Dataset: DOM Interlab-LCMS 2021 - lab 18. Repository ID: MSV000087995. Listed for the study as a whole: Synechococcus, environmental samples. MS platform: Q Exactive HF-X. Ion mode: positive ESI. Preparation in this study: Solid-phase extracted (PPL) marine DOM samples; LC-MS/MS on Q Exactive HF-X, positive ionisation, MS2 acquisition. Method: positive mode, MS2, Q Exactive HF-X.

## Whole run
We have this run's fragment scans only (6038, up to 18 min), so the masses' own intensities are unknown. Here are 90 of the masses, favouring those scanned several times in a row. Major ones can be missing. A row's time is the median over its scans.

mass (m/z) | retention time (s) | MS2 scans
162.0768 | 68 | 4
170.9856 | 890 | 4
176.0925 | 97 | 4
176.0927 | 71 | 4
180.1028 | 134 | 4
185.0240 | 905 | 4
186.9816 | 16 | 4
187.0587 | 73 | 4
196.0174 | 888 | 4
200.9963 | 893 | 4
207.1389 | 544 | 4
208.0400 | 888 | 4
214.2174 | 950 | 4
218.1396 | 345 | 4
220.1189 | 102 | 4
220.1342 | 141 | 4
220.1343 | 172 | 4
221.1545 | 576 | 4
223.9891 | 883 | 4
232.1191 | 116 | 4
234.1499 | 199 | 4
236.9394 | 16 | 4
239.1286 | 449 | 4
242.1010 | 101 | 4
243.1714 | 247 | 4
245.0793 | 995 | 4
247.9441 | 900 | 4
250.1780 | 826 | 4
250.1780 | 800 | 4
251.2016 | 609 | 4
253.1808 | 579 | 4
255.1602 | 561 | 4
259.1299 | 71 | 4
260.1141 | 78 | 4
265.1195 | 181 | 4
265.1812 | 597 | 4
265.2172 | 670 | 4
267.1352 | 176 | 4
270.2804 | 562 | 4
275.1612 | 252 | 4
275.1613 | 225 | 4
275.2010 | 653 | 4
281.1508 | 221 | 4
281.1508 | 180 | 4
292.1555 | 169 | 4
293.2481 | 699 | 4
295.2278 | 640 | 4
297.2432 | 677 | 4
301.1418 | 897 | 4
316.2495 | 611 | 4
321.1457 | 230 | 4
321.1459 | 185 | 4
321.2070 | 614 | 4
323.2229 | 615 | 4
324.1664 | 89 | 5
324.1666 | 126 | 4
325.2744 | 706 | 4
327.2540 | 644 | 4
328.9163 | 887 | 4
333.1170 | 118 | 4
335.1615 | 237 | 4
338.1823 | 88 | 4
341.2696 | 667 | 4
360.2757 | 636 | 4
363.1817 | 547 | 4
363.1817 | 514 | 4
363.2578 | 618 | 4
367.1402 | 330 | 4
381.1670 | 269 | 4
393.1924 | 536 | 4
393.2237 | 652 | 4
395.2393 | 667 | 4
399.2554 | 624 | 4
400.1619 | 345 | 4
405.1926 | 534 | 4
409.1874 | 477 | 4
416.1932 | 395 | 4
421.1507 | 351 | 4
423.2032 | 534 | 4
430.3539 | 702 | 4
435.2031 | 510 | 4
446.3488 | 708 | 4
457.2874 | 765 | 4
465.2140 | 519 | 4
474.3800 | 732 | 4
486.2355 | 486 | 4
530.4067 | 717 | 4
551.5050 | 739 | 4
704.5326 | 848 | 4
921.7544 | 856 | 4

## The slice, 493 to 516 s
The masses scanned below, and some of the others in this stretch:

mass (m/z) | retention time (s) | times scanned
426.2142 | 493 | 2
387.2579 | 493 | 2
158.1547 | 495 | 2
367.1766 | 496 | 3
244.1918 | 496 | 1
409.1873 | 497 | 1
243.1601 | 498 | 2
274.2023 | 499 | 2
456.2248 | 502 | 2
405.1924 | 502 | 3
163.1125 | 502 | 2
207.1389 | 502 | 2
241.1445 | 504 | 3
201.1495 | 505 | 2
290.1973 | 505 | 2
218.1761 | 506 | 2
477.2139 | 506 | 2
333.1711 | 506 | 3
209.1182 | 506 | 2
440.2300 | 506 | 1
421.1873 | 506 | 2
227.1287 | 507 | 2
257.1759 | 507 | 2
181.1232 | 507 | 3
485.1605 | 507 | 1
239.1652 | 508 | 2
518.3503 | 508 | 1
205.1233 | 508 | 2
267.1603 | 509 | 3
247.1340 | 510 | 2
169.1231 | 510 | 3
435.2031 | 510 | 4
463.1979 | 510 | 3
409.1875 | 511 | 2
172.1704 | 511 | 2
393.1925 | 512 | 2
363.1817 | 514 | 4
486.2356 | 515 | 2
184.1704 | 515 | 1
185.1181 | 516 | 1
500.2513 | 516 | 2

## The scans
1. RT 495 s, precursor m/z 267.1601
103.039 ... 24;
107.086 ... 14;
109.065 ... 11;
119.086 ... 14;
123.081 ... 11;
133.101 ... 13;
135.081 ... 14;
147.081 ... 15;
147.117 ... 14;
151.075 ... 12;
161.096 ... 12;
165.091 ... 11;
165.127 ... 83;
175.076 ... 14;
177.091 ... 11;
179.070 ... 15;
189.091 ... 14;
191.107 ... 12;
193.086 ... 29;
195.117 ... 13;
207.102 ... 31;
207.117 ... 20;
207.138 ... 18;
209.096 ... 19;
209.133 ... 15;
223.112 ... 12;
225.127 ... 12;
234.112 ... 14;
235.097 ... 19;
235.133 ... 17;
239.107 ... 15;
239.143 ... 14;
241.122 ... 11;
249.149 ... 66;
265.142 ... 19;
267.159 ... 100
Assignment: Ion formula C15H23O4+; adduct and structure open. (p = 1.00).
Peak formulas, by exact mass: 103.039 C4H7O3+ | 107.086 C8H11+ | 109.065 C7H9O+ | 119.086 C9H11+ | 123.081 C8H11O+ | 133.101 C10H13+ | 135.081 C9H11O+ | 147.081 C10H11O+ | 147.117 C11H15+ | 151.075 C9H11O2+ | 161.096 C11H13O+ | 165.091 C10H13O2+ | 165.127 C11H17O+ | 177.091 C11H13O2+ loss of C4H10O2 | 179.070 C10H11O3+ loss of C5H12O | 189.091 C12H13O2+ | 191.107 C12H15O2+ loss of C3H8O2 | 193.086 C11H13O3+ loss of C4H10O | 195.117 C15H15+ | 207.102 C12H15O3+ loss of C3H8O | 207.138 C13H19O2+ loss of C2H4O2 | 235.133 C14H19O3+ loss of CH4O | 249.149 C15H21O3+ loss of H2O | 267.159 C15H23O4+ (precursor)

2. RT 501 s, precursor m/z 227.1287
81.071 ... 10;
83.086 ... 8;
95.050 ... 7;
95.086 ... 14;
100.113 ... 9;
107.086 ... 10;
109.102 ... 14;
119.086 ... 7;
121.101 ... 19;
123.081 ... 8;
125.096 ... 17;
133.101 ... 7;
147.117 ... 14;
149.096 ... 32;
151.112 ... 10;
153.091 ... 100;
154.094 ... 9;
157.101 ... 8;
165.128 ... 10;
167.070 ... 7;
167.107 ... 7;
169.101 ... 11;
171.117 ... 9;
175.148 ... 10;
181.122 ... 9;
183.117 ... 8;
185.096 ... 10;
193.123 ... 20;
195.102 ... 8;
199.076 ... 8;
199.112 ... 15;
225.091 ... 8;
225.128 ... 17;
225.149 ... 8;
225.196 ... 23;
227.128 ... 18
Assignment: Likely formula C12H18O4 ([M+H]+, ion C12H19O4+). (p = 0.98).
Peak formulas, by exact mass: 81.071 C6H9+ | 83.086 C6H11+ | 95.050 C6H7O+ | 95.086 C7H11+ | 107.086 C8H11+ | 109.102 C8H13+ | 119.086 C9H11+ | 121.101 C9H13+ | 123.081 C8H11O+ | 125.096 C8H13O+ | 133.101 C10H13+ loss of C2H6O4 | 147.117 C11H15+ loss of CH4O4 | 149.096 C10H13O+ loss of C2H6O3 | 151.112 C10H15O+ loss of C2H4O3 | 153.091 C9H13O2+ loss of C3H6O2 | 165.128 C11H17O+ loss of CH2O3 | 167.070 C9H11O3+ loss of C3H8O | 167.107 C10H15O2+ loss of C2H4O2 | 181.122 C11H17O2+ loss of CH2O2 | 195.102 C11H15O3+ loss of CH4O | 227.128 C12H19O4+ (precursor)

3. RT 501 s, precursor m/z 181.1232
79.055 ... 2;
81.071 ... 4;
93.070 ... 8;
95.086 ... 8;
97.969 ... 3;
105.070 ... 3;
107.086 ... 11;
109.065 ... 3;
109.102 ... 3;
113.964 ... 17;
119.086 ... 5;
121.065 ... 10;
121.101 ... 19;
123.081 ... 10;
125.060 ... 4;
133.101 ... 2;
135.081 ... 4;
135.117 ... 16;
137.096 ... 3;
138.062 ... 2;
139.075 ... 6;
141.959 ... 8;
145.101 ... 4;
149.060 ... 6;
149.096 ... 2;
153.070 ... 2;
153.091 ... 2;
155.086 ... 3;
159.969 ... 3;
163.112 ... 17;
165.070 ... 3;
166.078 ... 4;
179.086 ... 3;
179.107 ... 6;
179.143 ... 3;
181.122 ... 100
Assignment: Ion formula C11H17O2+; adduct and structure open. (p = 1.00).
Peak formulas, by exact mass: 79.055 C6H7+ | 81.071 C6H9+ | 93.070 C7H9+ loss of C4H8O2 | 95.086 C7H11+ loss of C4H6O2 | 105.070 C8H9+ loss of C3H8O2 | 107.086 C8H11+ loss of C3H6O2 | 109.065 C7H9O+ loss of C4H8O | 109.102 C8H13+ loss of C3H4O2 | 119.086 C9H11+ loss of C2H6O2 | 121.065 C8H9O+ loss of C3H8O | 121.101 C9H13+ loss of C2H4O2 | 123.081 C8H11O+ loss of C3H6O | 125.060 C7H9O2+ loss of C4H8 | 133.101 C10H13+ loss of CH4O2 | 135.081 C9H11O+ loss of C2H6O | 135.117 C10H15+ loss of CH2O2 | 137.096 C9H13O+ loss of C2H4O | 139.075 C8H11O2+ loss of C3H6 | 145.101 C11H13+ loss of 2 H2O | 149.096 C10H13O+ loss of CH4O | 153.091 C9H13O2+ loss of C2H4 | 163.112 C11H15O+ loss of H2O | 181.122 C11H17O2+ (precursor)

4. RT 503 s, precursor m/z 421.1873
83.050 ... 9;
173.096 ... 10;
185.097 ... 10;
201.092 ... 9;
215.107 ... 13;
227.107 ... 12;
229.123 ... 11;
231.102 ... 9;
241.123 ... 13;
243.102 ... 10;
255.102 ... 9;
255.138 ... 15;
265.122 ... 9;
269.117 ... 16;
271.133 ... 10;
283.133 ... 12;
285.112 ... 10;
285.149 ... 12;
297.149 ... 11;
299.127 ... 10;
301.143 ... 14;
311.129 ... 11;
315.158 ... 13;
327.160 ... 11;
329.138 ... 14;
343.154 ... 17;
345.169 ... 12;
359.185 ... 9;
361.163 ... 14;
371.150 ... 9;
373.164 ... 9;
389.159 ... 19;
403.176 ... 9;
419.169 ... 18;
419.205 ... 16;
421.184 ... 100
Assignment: Likely formula C22H28O8 ([M+H]+, ion C22H29O8+). (p = 0.92).
Chance of each structure for C22H28O8 [M+H]+: COC(=O)C(CC=O)C1(C)CCC2C(=O)OC(c3ccoc3)CC2(C)C1C(=O)OC: 26% | not listed: 74%
Peak formulas, by exact mass: 83.050 C5H7O+ | 173.096 C12H13O+ | 185.097 C13H13O+ | 201.092 C13H13O2+ | 215.107 C14H15O2+ | 227.107 C15H15O2+ | 229.123 C15H17O2+ | 231.102 C14H15O3+ | 241.123 C16H17O2+ | 243.102 C15H15O3+ | 255.102 C16H15O3+ | 255.138 C17H19O2+ | 269.117 C17H17O3+ | 271.133 C17H19O3+ | 283.133 C18H19O3+ | 285.112 C17H17O4+ | 285.149 C18H21O3+ | 297.149 C19H21O3+ | 299.127 C18H19O4+ | 301.143 C18H21O4+ | 311.129 C19H19O4+ | 315.158 C19H23O4+ | 327.160 C20H23O4+ loss of C2H6O4 | 329.138 C19H21O5+ loss of C3H8O3 | 343.154 C20H23O5+ loss of C2H6O3 | 345.169 C20H25O5+ loss of C2H4O3 | 359.185 C21H27O5+ loss of CH2O3 | 371.150 C21H23O6+ | 373.164 C21H25O6+ loss of CH4O2 | 389.159 C21H25O7+ loss of CH4O | 403.176 C22H27O7+ loss of H2O | 421.184 C22H29O8+ (precursor)

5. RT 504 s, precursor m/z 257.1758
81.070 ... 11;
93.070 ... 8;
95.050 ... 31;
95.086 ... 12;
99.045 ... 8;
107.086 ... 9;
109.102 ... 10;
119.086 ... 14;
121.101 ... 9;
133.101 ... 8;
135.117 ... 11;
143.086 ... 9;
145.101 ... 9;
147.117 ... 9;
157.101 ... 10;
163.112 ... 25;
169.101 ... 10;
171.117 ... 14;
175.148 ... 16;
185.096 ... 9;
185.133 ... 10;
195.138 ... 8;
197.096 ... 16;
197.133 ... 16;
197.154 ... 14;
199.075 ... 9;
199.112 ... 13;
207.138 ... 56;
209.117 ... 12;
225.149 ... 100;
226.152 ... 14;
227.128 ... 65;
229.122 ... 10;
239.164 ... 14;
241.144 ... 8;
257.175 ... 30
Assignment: Likely formula C14H24O4 ([M+H]+, ion C14H25O4+). (p = 0.86).
Peak formulas, by exact mass: 81.070 C6H9+ | 93.070 C7H9+ | 95.050 C6H7O+ | 95.086 C7H11+ | 99.045 C5H7O2+ | 107.086 C8H11+ | 109.102 C8H13+ | 119.086 C9H11+ | 121.101 C9H13+ | 133.101 C10H13+ | 135.117 C10H15+ | 143.086 C11H11+ | 145.101 C11H13+ | 147.117 C11H15+ | 157.101 C12H13+ | 163.112 C11H15O+ | 169.101 C13H13+ | 171.117 C13H15+ | 175.148 C13H19+ | 185.133 C14H17+ | 195.138 C12H19O2+ loss of C2H6O2 | 197.154 C12H21O2+ loss of C2H4O2 | 207.138 C13H19O2+ | 209.117 C12H17O3+ | 225.149 C13H21O3+ loss of CH4O | 227.128 C12H19O4+ loss of C2H6 | 239.164 C14H23O3+ loss of H2O | 241.144 C13H21O4+ loss of CH4 | 257.175 C14H25O4+ (precursor)

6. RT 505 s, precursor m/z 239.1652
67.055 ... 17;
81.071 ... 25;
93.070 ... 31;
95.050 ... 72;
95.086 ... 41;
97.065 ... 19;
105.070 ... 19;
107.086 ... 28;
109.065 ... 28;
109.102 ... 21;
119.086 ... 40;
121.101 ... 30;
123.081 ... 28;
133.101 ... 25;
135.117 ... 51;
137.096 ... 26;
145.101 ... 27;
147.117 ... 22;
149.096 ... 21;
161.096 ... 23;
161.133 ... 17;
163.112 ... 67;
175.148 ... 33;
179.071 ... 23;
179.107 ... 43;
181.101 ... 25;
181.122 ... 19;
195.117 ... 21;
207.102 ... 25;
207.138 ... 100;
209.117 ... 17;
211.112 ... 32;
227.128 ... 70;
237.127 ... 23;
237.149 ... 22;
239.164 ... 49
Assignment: Likely formula C14H22O3 ([M+H]+, ion C14H23O3+). (p = 0.83).
Peak formulas, by exact mass: 67.055 C5H7+ | 81.071 C6H9+ | 93.070 C7H9+ | 95.050 C6H7O+ | 95.086 C7H11+ | 97.065 C6H9O+ | 105.070 C8H9+ | 107.086 C8H11+ | 109.065 C7H9O+ | 109.102 C8H13+ | 119.086 C9H11+ | 121.101 C9H13+ | 123.081 C8H11O+ | 133.101 C10H13+ | 135.117 C10H15+ | 137.096 C9H13O+ | 145.101 C11H13+ | 147.117 C11H15+ loss of C3H8O3 | 149.096 C10H13O+ loss of C4H10O2 | 161.096 C11H13O+ | 161.133 C12H17+ loss of C2H6O3 | 163.112 C11H15O+ loss of C3H8O2 | 175.148 C13H19+ loss of CH2O2 + H2O | 179.107 C11H15O2+ loss of C3H8O | 181.122 C11H17O2+ loss of C3H6O | 207.138 C13H19O2+ loss of CH4O | 209.117 C12H17O3+ loss of C2H6 | 239.164 C14H23O3+ (precursor)

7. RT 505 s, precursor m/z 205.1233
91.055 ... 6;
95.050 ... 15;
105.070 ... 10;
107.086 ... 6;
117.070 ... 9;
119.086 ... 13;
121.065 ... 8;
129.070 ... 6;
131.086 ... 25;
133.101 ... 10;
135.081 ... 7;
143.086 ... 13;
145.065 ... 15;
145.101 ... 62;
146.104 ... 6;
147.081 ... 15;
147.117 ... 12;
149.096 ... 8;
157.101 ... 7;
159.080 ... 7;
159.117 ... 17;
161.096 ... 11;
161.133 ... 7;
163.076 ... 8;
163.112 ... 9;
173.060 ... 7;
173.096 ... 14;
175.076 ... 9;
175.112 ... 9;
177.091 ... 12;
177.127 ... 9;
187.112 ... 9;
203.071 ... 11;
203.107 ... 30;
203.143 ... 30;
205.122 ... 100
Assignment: Ion formula C13H17O2+; adduct and structure open. (p = 0.99).
Peak formulas, by exact mass: 91.055 C7H7+ | 95.050 C6H7O+ | 105.070 C8H9+ | 107.086 C8H11+ loss of C5H6O2 | 117.070 C9H9+ loss of C4H8O2 | 119.086 C9H11+ loss of C4H6O2 | 121.065 C8H9O+ loss of C5H8O | 129.070 C10H9+ loss of C3H8O2 | 131.086 C10H11+ loss of C3H6O2 | 133.101 C10H13+ loss of C3H4O2 | 135.081 C9H11O+ loss of C4H6O | 143.086 C11H11+ loss of C2H6O2 | 145.065 C10H9O+ loss of C3H8O | 145.101 C11H13+ loss of C2H4O2 | 147.081 C10H11O+ loss of C3H6O | 147.117 C11H15+ loss of C2H2O2 | 149.096 C10H13O+ loss of C3H4O | 157.101 C12H13+ loss of CH4O2 | 159.080 C11H11O+ loss of C2H6O | 159.117 C12H15+ loss of CH2O2 | 161.096 C11H13O+ loss of C2H4O | 161.133 C12H17+ loss of CO2 | 163.076 C10H11O2+ loss of C3H6 | 163.112 C11H15O+ loss of C2H2O | 173.096 C12H13O+ loss of CH4O | 175.076 C11H11O2+ loss of C2H6 | 175.112 C12H15O+ loss of CH2O | 177.091 C11H13O2+ loss of C2H4 | 177.127 C12H17O+ loss of CO | 187.112 C13H15O+ loss of H2O | 205.122 C13H17O2+ (precursor)

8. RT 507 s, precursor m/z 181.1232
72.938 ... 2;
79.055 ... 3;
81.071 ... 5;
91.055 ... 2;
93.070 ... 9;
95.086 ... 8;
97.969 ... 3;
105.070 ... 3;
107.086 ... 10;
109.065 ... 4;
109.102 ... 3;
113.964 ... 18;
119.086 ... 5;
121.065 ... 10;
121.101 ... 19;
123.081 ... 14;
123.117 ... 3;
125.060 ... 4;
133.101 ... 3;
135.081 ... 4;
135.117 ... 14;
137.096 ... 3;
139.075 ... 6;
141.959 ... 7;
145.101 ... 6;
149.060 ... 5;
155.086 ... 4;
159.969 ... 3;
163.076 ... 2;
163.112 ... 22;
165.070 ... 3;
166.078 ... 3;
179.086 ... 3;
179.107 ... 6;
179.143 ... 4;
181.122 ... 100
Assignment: Likely formula C11H16O2 ([M+H]+, ion C11H17O2+). (p = 1.00).
Chance of each structure for C11H16O2 [M+H]+: Dihydroactinidiolide, CC1(C)CCCC2(C)OC(=O)C=C12: 45% | CC1=C(C)C2(C)CC(=O)OC2(C)C1: 4% | not listed: 51%
Peak formulas, by exact mass: 79.055 C6H7+ | 81.071 C6H9+ | 91.055 C7H7+ loss of C4H10O2 | 93.070 C7H9+ loss of C4H8O2 | 95.086 C7H11+ loss of C4H6O2 | 105.070 C8H9+ loss of C3H8O2 | 107.086 C8H11+ loss of C3H6O2 | 109.065 C7H9O+ loss of C4H8O | 109.102 C8H13+ loss of C3H4O2 | 119.086 C9H11+ loss of C2H6O2 | 121.065 C8H9O+ loss of C3H8O | 121.101 C9H13+ loss of C2H4O2 | 123.081 C8H11O+ loss of C3H6O | 123.117 C9H15+ loss of C2H2O2 | 125.060 C7H9O2+ loss of C4H8 | 133.101 C10H13+ loss of CH4O2 | 135.081 C9H11O+ loss of C2H6O | 135.117 C10H15+ loss of CH2O2 | 137.096 C9H13O+ loss of C2H4O | 139.075 C8H11O2+ loss of C3H6 | 145.101 C11H13+ loss of 2 H2O | 163.112 C11H15O+ loss of H2O | 181.122 C11H17O2+ (precursor)

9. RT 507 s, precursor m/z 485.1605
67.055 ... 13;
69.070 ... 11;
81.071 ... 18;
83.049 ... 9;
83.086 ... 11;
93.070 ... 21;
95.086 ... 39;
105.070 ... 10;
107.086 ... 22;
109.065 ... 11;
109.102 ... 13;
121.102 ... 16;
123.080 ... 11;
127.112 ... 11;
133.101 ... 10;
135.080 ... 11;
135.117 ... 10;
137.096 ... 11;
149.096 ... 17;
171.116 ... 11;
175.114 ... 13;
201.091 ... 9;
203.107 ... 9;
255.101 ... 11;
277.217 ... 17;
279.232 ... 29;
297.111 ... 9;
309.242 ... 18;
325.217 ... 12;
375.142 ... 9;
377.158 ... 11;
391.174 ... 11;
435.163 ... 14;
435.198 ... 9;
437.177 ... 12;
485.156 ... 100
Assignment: Small ions: 171.116 C13H15+, 135.117 C10H15+, 133.101 C10H13+, 121.102 C9H13+, 109.102 C8H13+, 107.086 C8H11+, 105.070 C8H9+, 95.086 C7H11+, 93.070 C7H9+, 83.086 C6H11+, 81.071 C6H9+, 69.070 C5H9+, 67.055 C5H7+. No confident formula. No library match.

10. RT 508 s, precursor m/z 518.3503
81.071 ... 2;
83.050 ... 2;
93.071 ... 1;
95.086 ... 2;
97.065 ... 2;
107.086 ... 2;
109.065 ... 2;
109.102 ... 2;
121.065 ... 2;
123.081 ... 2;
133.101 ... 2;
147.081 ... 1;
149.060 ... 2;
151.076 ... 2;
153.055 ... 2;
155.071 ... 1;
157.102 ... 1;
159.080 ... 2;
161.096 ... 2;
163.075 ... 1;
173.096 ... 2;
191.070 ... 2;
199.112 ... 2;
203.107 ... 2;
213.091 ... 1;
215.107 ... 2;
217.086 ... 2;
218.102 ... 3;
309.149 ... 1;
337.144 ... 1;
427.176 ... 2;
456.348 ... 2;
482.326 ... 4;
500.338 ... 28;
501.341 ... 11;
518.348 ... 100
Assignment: Ion formula probably C30H48NO6+. (p = 0.81).
Peak formulas, by exact mass: 81.071 C6H9+ | 83.050 C5H7O+ | 93.071 C7H9+ | 95.086 C7H11+ | 97.065 C6H9O+ | 107.086 C8H11+ | 109.065 C7H9O+ | 109.102 C8H13+ | 121.065 C8H9O+ | 123.081 C8H11O+ | 133.101 C10H13+ | 147.081 C10H11O+ | 149.060 C9H9O2+ | 151.076 C9H11O2+ | 153.055 C8H9O3+ | 155.071 C8H11O3+ | 157.102 C12H13+ | 159.080 C11H11O+ | 161.096 C11H13O+ | 163.075 C10H11O2+ | 173.096 C12H13O+ | 191.070 C11H11O3+ | 199.112 C14H15O+ | 203.107 C13H15O2+ | 213.091 C14H13O2+ | 215.107 C14H15O2+ | 217.086 C13H13O3+ | 218.102 C9H16NO5+ | 456.348 C29H46NO3+ loss of CH2O3 | 482.326 C30H44NO4+ loss of 2 H2O | 500.338 C30H46NO5+ loss of H2O | 518.348 C30H48NO6+ (precursor)

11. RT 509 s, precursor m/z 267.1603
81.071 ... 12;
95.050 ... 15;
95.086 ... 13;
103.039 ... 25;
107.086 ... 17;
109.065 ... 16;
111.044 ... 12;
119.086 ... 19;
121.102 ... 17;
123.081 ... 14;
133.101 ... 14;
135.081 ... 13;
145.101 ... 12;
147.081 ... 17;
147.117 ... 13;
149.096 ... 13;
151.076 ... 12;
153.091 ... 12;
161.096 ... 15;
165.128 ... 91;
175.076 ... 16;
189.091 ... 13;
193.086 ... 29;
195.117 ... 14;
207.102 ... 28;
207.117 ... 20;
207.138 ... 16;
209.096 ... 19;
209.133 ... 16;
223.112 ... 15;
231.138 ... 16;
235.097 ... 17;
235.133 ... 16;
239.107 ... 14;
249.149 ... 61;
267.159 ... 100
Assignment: Ion formula C15H23O4+; adduct and structure open. (p = 1.00).
Peak formulas, by exact mass: 81.071 C6H9+ | 95.050 C6H7O+ | 95.086 C7H11+ | 103.039 C4H7O3+ | 107.086 C8H11+ | 109.065 C7H9O+ | 111.044 C6H7O2+ | 119.086 C9H11+ | 121.102 C9H13+ | 123.081 C8H11O+ | 133.101 C10H13+ | 135.081 C9H11O+ | 145.101 C11H13+ | 147.081 C10H11O+ | 147.117 C11H15+ | 149.096 C10H13O+ | 151.076 C9H11O2+ | 153.091 C9H13O2+ | 161.096 C11H13O+ | 165.128 C11H17O+ | 189.091 C12H13O2+ | 193.086 C11H13O3+ loss of C4H10O | 195.117 C15H15+ | 207.102 C12H15O3+ loss of C3H8O | 207.138 C13H19O2+ loss of C2H4O2 | 231.138 C15H19O2+ loss of 2 H2O | 235.133 C14H19O3+ loss of CH4O | 249.149 C15H21O3+ loss of H2O | 267.159 C15H23O4+ (precursor)

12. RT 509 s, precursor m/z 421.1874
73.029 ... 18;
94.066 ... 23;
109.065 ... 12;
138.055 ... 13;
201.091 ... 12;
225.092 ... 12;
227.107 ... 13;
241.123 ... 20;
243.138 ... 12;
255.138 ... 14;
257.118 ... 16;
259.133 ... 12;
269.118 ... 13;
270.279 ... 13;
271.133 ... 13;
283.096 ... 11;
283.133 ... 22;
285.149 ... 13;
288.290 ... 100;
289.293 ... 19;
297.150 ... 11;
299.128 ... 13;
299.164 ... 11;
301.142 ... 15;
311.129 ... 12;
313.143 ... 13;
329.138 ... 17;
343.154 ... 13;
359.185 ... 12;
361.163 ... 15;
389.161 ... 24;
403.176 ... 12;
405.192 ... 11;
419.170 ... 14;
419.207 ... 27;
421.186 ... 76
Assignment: Likely formula C22H28O8 ([M+H]+, ion C22H29O8+). (p = 0.71).
Peak formulas, by exact mass: 73.029 C3H5O2+ | 109.065 C7H9O+ | 201.091 C13H13O2+ | 225.092 C15H13O2+ | 227.107 C15H15O2+ | 241.123 C16H17O2+ | 243.138 C16H19O2+ | 255.138 C17H19O2+ | 257.118 C16H17O3+ | 259.133 C16H19O3+ | 269.118 C17H17O3+ | 271.133 C17H19O3+ | 283.133 C18H19O3+ | 285.149 C18H21O3+ | 297.150 C19H21O3+ | 299.128 C18H19O4+ | 299.164 C19H23O3+ | 301.142 C18H21O4+ | 311.129 C19H19O4+ | 313.143 C19H21O4+ | 329.138 C19H21O5+ loss of C3H8O3 | 343.154 C20H23O5+ loss of C2H6O3 | 359.185 C21H27O5+ loss of CH2O3 | 361.163 C20H25O6+ loss of C2H4O2 | 389.161 C21H25O7+ loss of CH4O | 403.176 C22H27O7+ loss of H2O | 421.186 C22H29O8+ (precursor)

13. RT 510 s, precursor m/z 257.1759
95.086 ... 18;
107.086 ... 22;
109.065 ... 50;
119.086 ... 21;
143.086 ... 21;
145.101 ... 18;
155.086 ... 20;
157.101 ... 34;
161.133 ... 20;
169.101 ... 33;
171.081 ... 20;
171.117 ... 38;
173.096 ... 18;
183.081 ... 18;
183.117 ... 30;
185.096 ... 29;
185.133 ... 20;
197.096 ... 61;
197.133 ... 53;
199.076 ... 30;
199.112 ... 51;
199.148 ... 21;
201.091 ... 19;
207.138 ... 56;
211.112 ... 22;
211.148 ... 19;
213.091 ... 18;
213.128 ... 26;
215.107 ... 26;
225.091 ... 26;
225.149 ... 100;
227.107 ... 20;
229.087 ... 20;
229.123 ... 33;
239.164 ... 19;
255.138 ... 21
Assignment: Ion formula probably C14H25O4+.

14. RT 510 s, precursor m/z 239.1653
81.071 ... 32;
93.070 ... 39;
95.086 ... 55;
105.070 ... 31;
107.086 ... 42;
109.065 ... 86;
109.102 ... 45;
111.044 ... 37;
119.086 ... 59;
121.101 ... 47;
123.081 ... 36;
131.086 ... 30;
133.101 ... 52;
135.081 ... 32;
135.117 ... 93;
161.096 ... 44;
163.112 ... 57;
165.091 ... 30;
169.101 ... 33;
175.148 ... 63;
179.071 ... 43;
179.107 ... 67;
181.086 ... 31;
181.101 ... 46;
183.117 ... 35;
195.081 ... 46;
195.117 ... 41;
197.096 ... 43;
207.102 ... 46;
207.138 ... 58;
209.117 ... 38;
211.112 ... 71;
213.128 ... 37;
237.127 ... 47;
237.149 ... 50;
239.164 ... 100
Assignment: Likely formula C14H22O3 ([M+H]+, ion C14H23O3+). A better scan would help confirm this. (p = 0.80).
Peak formulas, by exact mass: 81.071 C6H9+ | 93.070 C7H9+ | 95.086 C7H11+ | 105.070 C8H9+ | 107.086 C8H11+ | 109.065 C7H9O+ | 109.102 C8H13+ | 111.044 C6H7O2+ | 119.086 C9H11+ | 121.101 C9H13+ | 123.081 C8H11O+ | 131.086 C10H11+ | 133.101 C10H13+ | 135.081 C9H11O+ | 135.117 C10H15+ | 161.096 C11H13O+ | 163.112 C11H15O+ loss of C3H8O2 | 165.091 C10H13O2+ loss of C4H10O | 169.101 C13H13+ | 175.148 C13H19+ loss of CH2O2 + H2O | 179.107 C11H15O2+ loss of C3H8O | 181.086 C10H13O3+ loss of C4H10 | 207.138 C13H19O2+ loss of CH4O | 209.117 C12H17O3+ loss of C2H6 | 239.164 C14H23O3+ (precursor)

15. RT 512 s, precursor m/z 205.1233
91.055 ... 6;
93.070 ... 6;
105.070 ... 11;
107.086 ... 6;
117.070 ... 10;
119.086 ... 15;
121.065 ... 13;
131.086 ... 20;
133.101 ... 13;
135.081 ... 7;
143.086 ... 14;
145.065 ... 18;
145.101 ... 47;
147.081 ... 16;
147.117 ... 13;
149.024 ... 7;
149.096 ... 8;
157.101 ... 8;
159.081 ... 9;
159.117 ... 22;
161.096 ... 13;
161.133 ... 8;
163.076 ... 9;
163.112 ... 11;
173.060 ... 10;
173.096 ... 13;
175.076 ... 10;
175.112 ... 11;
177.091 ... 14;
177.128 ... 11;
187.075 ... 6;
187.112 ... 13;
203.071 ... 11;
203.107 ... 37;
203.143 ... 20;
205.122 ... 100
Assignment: Ion formula C13H17O2+; adduct and structure open. (p = 0.99).
Peak formulas, by exact mass: 91.055 C7H7+ | 93.070 C7H9+ | 105.070 C8H9+ | 107.086 C8H11+ loss of C5H6O2 | 117.070 C9H9+ loss of C4H8O2 | 119.086 C9H11+ loss of C4H6O2 | 121.065 C8H9O+ loss of C5H8O | 131.086 C10H11+ loss of C3H6O2 | 133.101 C10H13+ loss of C3H4O2 | 135.081 C9H11O+ loss of C4H6O | 143.086 C11H11+ loss of C2H6O2 | 145.065 C10H9O+ loss of C3H8O | 145.101 C11H13+ loss of C2H4O2 | 147.081 C10H11O+ loss of C3H6O | 147.117 C11H15+ loss of C2H2O2 | 149.096 C10H13O+ loss of C3H4O | 157.101 C12H13+ loss of CH4O2 | 159.081 C11H11O+ loss of C2H6O | 159.117 C12H15+ loss of CH2O2 | 161.096 C11H13O+ loss of C2H4O | 161.133 C12H17+ loss of CO2 | 163.076 C10H11O2+ loss of C3H6 | 163.112 C11H15O+ loss of C2H2O | 173.096 C12H13O+ loss of CH4O | 175.076 C11H11O2+ loss of C2H6 | 175.112 C12H15O+ loss of CH2O | 177.091 C11H13O2+ loss of C2H4 | 177.128 C12H17O+ loss of CO | 187.112 C13H15O+ loss of H2O | 205.122 C13H17O2+ (precursor)

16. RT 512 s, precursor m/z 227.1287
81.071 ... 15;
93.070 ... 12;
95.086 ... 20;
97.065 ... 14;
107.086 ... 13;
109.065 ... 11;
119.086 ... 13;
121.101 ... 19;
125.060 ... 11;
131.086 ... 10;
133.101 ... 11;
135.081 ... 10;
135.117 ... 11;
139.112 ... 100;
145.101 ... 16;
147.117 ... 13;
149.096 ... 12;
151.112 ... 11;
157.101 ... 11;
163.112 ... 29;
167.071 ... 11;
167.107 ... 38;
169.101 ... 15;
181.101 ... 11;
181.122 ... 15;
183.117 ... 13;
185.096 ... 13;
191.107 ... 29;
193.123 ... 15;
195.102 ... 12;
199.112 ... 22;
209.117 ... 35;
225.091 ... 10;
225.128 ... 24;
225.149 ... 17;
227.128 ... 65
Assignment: Ion formula C12H19O4+; adduct and structure open. (p = 1.00).
Peak formulas, by exact mass: 81.071 C6H9+ | 93.070 C7H9+ | 95.086 C7H11+ | 97.065 C6H9O+ | 107.086 C8H11+ | 109.065 C7H9O+ | 119.086 C9H11+ | 121.101 C9H13+ | 125.060 C7H9O2+ | 131.086 C10H11+ | 133.101 C10H13+ loss of C2H6O4 | 135.081 C9H11O+ loss of C3H8O3 | 135.117 C10H15+ loss of C2H4O4 | 139.112 C9H15O+ loss of C3H4O3 | 145.101 C11H13+ | 147.117 C11H15+ loss of CH4O4 | 149.096 C10H13O+ loss of C2H6O3 | 151.112 C10H15O+ loss of C2H4O3 | 163.112 C11H15O+ loss of CH2O2 + H2O | 167.071 C9H11O3+ loss of C3H8O | 167.107 C10H15O2+ loss of C2H4O2 | 181.122 C11H17O2+ loss of CH2O2 | 191.107 C12H15O2+ loss of 2 H2O | 195.102 C11H15O3+ loss of CH4O | 209.117 C12H17O3+ loss of H2O | 227.128 C12H19O4+ (precursor)

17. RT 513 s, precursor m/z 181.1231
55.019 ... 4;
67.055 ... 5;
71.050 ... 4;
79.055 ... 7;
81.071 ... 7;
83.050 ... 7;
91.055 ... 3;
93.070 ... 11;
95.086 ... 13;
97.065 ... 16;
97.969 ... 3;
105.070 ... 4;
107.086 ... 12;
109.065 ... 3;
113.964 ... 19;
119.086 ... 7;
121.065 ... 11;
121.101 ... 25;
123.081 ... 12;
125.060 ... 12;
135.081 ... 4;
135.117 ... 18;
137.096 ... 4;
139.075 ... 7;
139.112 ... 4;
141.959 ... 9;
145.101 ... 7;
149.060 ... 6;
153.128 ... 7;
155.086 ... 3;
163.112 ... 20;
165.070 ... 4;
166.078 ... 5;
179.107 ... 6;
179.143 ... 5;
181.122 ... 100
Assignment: [M+H]+ of C11H16O2; probably Dihydroactinidiolide, CC1(C)CCCC2(C)OC(=O)C=C12 or a near isomer. (p = 0.73).
Chance of each structure for C11H16O2 [M+H]+: Dihydroactinidiolide, CC1(C)CCCC2(C)OC(=O)C=C12: 32% | not listed: 68%
Peak formulas, by exact mass: 55.019 C3H3O+ | 67.055 C5H7+ | 71.050 C4H7O+ | 79.055 C6H7+ | 81.071 C6H9+ | 83.050 C5H7O+ loss of C6H10O | 91.055 C7H7+ loss of C4H10O2 | 93.070 C7H9+ loss of C4H8O2 | 95.086 C7H11+ loss of C4H6O2 | 97.065 C6H9O+ loss of C5H8O | 105.070 C8H9+ loss of C3H8O2 | 107.086 C8H11+ loss of C3H6O2 | 109.065 C7H9O+ loss of C4H8O | 119.086 C9H11+ loss of C2H6O2 | 121.065 C8H9O+ loss of C3H8O | 121.101 C9H13+ loss of C2H4O2 | 123.081 C8H11O+ loss of C3H6O | 125.060 C7H9O2+ loss of C4H8 | 135.081 C9H11O+ loss of C2H6O | 135.117 C10H15+ loss of CH2O2 | 137.096 C9H13O+ loss of C2H4O | 139.075 C8H11O2+ loss of C3H6 | 139.112 C9H15O+ loss of C2H2O | 145.101 C11H13+ loss of 2 H2O | 153.128 C10H17O+ loss of CO | 163.112 C11H15O+ loss of H2O | 181.122 C11H17O2+ (precursor)

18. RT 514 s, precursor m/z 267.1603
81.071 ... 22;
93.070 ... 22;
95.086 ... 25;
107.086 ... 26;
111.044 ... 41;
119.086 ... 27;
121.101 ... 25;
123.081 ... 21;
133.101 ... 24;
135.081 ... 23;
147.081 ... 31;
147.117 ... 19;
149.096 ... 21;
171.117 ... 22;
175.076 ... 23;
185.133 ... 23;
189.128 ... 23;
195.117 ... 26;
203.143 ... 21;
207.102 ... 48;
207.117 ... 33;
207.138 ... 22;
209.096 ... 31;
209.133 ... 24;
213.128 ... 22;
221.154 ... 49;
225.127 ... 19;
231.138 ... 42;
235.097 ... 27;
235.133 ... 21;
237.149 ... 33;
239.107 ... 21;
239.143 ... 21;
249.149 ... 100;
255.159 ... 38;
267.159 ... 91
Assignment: Ion formula C15H23O4+; adduct and structure open. (p = 0.99).
Peak formulas, by exact mass: 81.071 C6H9+ | 93.070 C7H9+ | 95.086 C7H11+ | 107.086 C8H11+ | 111.044 C6H7O2+ | 119.086 C9H11+ | 121.101 C9H13+ | 123.081 C8H11O+ | 133.101 C10H13+ | 135.081 C9H11O+ | 147.081 C10H11O+ | 147.117 C11H15+ | 149.096 C10H13O+ | 171.117 C13H15+ | 185.133 C14H17+ | 189.128 C13H17O+ loss of C2H6O3 | 195.117 C15H15+ | 203.143 C14H19O+ loss of CH2O2 + H2O | 207.102 C12H15O3+ loss of C3H8O | 207.138 C13H19O2+ loss of C2H4O2 | 213.128 C15H17O+ loss of 3 H2O | 221.154 C14H21O2+ loss of CH2O2 | 231.138 C15H19O2+ loss of 2 H2O | 235.133 C14H19O3+ loss of CH4O | 237.149 C14H21O3+ loss of CH2O | 249.149 C15H21O3+ loss of H2O | 267.159 C15H23O4+ (precursor)

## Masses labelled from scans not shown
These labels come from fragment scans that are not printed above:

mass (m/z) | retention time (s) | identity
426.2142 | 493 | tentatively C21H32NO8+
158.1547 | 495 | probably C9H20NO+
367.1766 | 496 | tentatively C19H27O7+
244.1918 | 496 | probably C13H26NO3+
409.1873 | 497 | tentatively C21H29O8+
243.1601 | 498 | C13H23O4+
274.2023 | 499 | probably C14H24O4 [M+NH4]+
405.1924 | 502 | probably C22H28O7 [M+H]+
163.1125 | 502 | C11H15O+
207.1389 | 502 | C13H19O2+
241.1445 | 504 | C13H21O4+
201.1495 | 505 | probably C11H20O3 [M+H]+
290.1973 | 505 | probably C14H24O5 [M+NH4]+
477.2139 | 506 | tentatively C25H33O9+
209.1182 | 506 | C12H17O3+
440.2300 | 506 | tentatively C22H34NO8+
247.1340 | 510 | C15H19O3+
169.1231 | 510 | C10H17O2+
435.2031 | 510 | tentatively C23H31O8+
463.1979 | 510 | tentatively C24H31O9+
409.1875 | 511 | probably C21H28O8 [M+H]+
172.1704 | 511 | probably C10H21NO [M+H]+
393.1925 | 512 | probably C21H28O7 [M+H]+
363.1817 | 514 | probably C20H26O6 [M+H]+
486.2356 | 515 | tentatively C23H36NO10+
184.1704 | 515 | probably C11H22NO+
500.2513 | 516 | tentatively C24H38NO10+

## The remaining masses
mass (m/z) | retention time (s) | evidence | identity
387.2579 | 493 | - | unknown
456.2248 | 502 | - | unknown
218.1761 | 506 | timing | probably [M+NH4]+ of the molecule that gives 201.1495 (C11H20O3)
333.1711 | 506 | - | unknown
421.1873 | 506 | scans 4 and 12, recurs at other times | probably C22H28O8 [M+H]+ (perhaps background, or a peak's tail)
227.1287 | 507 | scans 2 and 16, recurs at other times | probably C12H18O4 [M+H]+ (perhaps background, or a peak's tail)
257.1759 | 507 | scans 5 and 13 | probably C14H24O4 [M+H]+
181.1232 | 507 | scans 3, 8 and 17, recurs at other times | likely Dihydroactinidiolide or an isomer, C11H16O2 [M+H]+ (perhaps background, or a peak's tail)
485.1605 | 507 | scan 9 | unknown
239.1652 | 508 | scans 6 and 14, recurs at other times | probably C14H22O3 [M+H]+ (perhaps background, or a peak's tail)
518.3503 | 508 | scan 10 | tentatively C30H48NO6+
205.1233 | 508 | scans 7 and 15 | C13H17O2+
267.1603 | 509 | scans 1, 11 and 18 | C15H23O4+
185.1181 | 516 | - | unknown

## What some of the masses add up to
- At 505 s, 2 masses probably come from one molecule, C11H20O3: 201.1495 [M+H]+ and 218.1761 [M+NH4]+.